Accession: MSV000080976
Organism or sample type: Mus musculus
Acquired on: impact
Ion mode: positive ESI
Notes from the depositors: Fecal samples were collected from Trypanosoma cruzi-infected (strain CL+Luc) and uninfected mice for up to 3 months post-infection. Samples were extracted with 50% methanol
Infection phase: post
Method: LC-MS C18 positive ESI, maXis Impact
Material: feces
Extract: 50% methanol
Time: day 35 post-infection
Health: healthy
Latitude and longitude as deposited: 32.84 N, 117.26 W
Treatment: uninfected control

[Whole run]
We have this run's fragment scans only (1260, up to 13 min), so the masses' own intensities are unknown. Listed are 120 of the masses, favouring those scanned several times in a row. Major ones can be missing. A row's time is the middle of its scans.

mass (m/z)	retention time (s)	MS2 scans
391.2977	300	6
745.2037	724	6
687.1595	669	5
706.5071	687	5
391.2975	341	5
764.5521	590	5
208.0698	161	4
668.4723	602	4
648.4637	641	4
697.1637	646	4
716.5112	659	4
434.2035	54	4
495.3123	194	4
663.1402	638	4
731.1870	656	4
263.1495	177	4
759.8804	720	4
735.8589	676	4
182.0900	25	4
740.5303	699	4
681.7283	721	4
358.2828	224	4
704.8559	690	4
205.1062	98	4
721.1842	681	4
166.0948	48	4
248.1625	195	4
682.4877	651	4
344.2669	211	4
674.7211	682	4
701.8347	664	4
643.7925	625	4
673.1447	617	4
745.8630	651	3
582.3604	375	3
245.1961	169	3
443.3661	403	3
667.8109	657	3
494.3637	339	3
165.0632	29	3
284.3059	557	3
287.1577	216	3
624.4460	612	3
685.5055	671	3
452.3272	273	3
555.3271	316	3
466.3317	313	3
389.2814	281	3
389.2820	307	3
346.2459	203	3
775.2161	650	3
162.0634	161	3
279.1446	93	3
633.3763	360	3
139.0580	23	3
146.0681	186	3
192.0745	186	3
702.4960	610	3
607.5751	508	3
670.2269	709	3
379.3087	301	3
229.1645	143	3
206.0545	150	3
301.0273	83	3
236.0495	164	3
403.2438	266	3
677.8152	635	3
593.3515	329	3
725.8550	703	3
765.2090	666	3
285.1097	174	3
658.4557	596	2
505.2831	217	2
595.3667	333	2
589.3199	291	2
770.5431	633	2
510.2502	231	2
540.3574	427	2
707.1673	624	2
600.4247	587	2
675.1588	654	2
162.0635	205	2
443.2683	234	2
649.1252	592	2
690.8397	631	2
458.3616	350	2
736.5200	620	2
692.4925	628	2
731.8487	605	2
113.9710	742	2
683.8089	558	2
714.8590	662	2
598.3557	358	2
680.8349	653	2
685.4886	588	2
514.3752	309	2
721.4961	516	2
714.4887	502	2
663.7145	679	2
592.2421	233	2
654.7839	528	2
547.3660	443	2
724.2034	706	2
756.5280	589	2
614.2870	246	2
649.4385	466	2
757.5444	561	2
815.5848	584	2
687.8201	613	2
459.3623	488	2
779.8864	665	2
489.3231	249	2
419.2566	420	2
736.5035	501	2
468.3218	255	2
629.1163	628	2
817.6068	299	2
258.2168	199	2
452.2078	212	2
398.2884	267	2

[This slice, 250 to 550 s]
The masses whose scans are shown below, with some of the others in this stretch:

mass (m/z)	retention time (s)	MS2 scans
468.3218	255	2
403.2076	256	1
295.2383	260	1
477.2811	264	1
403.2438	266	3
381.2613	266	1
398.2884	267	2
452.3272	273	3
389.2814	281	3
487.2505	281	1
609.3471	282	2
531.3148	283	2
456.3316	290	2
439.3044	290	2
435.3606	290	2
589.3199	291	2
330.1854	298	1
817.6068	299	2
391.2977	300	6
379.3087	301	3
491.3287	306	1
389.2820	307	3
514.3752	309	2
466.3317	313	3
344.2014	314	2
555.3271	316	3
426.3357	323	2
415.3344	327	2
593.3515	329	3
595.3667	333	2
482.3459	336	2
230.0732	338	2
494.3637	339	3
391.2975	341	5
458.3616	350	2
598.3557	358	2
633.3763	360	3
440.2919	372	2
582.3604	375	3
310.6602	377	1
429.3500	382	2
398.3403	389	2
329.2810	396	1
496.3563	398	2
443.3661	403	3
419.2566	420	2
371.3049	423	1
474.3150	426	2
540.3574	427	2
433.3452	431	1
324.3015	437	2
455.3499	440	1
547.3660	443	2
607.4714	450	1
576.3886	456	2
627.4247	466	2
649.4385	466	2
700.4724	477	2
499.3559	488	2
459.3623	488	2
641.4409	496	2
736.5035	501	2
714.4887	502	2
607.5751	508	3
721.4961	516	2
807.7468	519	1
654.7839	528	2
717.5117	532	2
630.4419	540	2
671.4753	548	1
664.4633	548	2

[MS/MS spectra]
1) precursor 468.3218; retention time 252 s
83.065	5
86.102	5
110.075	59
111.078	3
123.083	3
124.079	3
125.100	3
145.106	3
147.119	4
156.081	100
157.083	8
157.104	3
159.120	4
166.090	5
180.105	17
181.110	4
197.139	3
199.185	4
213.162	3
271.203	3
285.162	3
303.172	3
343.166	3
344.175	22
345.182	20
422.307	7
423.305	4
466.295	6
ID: [M+H]+ of C28H41N3O3; a weak lead is CCC=CCC=CCC=CCC=CCC=CCCCCCC(=O)NC(Cc1ncc[nH]1)C(=O)O or something close to it. A better scan would help confirm this.
Candidates for C28H41N3O3 [M+H]+, with the chance of each:
21% CCC=CCC=CCC=CCC=CCC=CCCCCCC(=O)NC(Cc1ncc[nH]1)C(=O)O
79% none of these
Fragment ions:
m/z 156.081 C11H10N+
m/z 180.105 C10H14NO2+

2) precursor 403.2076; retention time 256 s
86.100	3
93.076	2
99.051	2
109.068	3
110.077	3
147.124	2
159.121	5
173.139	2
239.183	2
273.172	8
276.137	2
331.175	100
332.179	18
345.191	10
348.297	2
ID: Best ion formula, uncertain: C21H32NaO6+. This ion alone may not settle the call. Some main peaks are unassigned, so the spectrum may be mixed.

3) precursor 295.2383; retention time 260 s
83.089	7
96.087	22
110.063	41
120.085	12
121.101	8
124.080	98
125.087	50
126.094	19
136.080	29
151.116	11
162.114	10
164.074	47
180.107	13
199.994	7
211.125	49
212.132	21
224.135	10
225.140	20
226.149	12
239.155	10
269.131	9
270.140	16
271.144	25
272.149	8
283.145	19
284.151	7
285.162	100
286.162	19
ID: Unassigned.

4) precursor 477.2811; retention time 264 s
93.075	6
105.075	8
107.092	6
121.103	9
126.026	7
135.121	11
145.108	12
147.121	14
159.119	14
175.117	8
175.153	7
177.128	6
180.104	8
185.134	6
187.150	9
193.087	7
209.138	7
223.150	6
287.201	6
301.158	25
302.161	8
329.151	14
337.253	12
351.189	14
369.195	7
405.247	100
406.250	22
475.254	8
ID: No annotation.

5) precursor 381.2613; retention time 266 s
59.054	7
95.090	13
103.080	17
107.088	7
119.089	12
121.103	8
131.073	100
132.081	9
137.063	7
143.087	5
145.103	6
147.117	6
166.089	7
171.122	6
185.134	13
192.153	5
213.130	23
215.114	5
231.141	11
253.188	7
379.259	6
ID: Unassigned.

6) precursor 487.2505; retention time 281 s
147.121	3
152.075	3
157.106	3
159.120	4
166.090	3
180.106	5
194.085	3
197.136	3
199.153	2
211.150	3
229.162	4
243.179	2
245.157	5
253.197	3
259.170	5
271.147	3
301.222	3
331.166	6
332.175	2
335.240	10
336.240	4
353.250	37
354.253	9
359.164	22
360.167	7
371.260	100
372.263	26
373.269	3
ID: Ranked ion formulas (unconfirmed): C23H39N2O7S+, score 0.08.

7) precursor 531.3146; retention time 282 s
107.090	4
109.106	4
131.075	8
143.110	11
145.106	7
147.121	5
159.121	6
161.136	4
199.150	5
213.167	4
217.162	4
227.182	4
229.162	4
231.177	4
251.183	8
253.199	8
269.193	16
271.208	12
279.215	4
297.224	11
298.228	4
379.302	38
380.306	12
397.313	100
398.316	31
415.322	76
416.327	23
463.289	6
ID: Best ion formula, uncertain: C27H48O8P+. A better scan would help confirm this.

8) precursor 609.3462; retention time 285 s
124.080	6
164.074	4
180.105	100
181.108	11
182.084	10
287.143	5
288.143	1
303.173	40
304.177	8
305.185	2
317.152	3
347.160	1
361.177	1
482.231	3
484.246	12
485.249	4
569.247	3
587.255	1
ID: Best ion formula, uncertain: C40H46N2NaO2+. This ion alone may not settle the call. Some main peaks are unassigned, so the spectrum may be mixed.

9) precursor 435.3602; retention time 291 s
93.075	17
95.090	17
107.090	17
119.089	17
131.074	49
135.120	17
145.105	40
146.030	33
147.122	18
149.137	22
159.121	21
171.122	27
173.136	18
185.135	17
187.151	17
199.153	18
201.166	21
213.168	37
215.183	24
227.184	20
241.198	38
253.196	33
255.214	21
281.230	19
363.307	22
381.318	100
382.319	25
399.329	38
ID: Not annotated.

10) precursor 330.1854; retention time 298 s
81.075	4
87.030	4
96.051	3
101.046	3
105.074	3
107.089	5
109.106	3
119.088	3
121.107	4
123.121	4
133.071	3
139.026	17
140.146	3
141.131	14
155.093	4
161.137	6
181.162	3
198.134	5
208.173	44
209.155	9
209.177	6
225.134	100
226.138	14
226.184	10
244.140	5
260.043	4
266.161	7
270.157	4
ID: Ranked ion formulas (unconfirmed): C15H28N3O3S+, score 0.13.

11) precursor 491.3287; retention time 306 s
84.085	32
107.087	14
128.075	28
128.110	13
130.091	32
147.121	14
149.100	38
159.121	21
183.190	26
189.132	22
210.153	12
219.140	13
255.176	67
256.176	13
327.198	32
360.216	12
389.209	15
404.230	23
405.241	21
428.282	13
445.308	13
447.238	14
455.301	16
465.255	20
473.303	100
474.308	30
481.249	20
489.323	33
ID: Unassigned.

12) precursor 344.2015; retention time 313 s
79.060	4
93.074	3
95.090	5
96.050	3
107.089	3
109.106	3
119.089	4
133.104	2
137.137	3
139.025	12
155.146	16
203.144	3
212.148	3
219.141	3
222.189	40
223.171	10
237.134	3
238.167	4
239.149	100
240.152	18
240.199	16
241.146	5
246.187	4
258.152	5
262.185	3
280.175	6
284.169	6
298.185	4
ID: Ranked ion formulas (unconfirmed): C16H30N3O3S+, score 0.13.

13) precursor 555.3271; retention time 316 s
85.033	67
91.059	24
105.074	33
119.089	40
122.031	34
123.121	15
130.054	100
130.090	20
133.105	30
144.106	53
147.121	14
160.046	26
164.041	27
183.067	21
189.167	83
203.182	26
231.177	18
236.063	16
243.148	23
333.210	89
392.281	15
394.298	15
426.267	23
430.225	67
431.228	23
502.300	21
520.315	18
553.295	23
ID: Not annotated.

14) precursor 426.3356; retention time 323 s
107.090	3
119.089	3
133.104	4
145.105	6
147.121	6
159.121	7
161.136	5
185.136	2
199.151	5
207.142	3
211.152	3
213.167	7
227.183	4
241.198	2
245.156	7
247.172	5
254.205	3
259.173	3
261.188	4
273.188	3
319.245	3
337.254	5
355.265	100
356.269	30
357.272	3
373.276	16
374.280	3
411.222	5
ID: Ranked ion formulas (unconfirmed): C28H44NO2+, score 0.11.

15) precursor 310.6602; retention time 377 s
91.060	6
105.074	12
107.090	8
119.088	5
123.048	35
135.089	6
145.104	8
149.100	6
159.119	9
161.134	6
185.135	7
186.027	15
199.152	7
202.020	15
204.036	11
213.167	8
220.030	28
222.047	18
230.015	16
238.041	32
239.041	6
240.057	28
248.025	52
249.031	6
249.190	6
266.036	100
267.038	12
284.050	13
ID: Not annotated.

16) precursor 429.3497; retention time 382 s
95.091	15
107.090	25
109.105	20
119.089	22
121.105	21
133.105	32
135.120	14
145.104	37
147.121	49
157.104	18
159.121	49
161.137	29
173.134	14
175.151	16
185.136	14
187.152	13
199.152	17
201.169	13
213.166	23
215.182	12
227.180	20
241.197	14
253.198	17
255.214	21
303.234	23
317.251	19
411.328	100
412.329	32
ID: Unknown.

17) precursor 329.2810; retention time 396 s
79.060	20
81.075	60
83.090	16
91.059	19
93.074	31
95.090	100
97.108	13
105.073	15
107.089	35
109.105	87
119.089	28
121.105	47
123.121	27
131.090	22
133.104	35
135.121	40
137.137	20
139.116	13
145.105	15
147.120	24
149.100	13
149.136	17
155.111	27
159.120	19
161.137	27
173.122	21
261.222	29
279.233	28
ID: Not annotated.

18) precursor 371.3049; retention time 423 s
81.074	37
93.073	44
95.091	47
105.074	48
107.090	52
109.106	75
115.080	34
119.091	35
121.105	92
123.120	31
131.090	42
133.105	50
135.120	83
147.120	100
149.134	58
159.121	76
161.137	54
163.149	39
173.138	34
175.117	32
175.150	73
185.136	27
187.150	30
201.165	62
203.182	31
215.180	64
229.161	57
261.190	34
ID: Best ion formula, uncertain: C24H39N2O+. Some main peaks are unassigned, so the spectrum may be mixed.

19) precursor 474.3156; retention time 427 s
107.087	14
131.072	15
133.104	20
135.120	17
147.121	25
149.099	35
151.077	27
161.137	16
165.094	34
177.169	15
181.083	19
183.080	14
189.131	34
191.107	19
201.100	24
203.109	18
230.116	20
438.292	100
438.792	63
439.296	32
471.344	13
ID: Mass differences fit 2 H2O to 438.292.

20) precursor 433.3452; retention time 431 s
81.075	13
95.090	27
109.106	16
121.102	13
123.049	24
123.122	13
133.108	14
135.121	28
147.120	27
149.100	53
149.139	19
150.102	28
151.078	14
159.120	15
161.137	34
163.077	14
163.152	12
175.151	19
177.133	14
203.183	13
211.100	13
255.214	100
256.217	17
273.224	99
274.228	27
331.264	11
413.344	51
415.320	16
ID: No confident match or formula.

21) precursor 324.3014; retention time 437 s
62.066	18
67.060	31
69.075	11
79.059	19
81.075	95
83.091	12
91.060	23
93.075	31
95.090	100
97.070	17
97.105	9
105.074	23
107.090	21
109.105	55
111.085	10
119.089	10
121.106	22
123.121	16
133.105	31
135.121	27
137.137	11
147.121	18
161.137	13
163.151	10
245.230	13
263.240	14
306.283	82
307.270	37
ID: Unknown.

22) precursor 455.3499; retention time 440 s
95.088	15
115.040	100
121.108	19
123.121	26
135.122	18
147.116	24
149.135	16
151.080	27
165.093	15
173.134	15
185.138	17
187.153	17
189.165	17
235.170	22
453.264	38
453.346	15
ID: No annotation.

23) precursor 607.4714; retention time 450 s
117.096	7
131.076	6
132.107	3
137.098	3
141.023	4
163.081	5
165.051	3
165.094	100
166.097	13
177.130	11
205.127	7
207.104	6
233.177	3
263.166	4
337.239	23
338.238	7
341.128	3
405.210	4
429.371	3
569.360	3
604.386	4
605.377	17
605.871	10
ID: Best ion formula, uncertain: C38H64NaO4+. This ion alone may not settle the call. Some main peaks are unassigned, so the spectrum may be mixed.

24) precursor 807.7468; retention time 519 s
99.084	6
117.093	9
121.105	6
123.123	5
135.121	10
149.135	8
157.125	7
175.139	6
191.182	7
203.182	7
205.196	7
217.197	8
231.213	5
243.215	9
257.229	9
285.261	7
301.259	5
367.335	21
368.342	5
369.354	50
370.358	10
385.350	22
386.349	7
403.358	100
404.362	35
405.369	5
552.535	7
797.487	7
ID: Unknown.

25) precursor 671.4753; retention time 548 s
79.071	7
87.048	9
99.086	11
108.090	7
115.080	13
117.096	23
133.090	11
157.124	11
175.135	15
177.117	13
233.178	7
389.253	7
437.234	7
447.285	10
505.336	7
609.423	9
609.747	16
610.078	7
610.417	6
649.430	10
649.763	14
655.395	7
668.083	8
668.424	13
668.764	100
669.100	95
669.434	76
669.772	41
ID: Best ion formula, uncertain: C35H68NaO10+. The call may need more than this one scan. Some main peaks are unassigned, so the spectrum may be mixed.

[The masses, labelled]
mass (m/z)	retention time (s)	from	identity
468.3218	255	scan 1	tentatively CCC=CCC=CCC=CCC=CCC=CCCCCCC(=O)NC(Cc1ncc[nH]1)C(=O)O or an isomer, C28H41N3O3 [M+H]+
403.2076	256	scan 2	tentatively C21H32NaO6+ (the spectrum may be mixed)
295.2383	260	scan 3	unassigned
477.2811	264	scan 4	unassigned
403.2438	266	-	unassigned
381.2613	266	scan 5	unassigned
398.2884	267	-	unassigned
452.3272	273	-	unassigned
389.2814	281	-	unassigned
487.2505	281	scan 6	unassigned
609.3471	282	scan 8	tentatively C40H46N2NaO2+ (the spectrum may be mixed)
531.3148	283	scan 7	tentatively C27H48O8P+
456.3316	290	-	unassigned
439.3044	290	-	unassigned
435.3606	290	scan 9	unassigned
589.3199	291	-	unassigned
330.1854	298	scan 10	unassigned
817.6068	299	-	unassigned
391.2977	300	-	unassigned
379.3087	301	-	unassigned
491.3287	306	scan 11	unassigned
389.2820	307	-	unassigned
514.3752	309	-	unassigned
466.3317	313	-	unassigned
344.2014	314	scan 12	unassigned
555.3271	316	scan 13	unassigned
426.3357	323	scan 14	unassigned
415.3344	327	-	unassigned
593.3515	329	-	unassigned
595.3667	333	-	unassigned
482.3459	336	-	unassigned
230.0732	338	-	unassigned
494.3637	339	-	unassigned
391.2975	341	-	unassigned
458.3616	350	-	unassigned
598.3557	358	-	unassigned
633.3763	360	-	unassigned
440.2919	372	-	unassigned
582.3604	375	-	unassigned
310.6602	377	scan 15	unassigned
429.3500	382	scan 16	unassigned
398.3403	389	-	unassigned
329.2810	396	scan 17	unassigned
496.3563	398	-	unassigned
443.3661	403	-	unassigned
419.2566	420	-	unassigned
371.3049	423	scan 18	tentatively C24H39N2O+ (the spectrum may be mixed)
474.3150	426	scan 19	unassigned
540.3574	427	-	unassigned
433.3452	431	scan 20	unassigned
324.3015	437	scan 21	unassigned
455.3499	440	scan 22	unassigned
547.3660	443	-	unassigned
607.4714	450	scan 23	tentatively C38H64NaO4+ (the spectrum may be mixed)
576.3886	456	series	likely an ethoxylated polymer, in a series 44.026 Da apart in neutral mass
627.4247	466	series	likely an ethoxylated polymer, in a series 44.026 Da apart in neutral mass
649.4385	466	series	likely an ethoxylated polymer, in a series 44.026 Da apart in neutral mass
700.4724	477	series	likely an ethoxylated polymer, in a series 44.026 Da apart in neutral mass
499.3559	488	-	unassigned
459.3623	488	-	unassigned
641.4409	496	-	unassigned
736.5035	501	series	likely an ethoxylated polymer, in a series 44.026 Da apart in neutral mass
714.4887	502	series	likely an ethoxylated polymer, in a series 44.026 Da apart in neutral mass
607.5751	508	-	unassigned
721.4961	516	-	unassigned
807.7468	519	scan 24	unassigned
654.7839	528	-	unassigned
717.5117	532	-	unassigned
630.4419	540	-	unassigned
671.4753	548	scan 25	tentatively C35H68NaO10+ (the spectrum may be mixed)
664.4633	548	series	likely an ethoxylated polymer, in a series 44.026 Da apart in neutral mass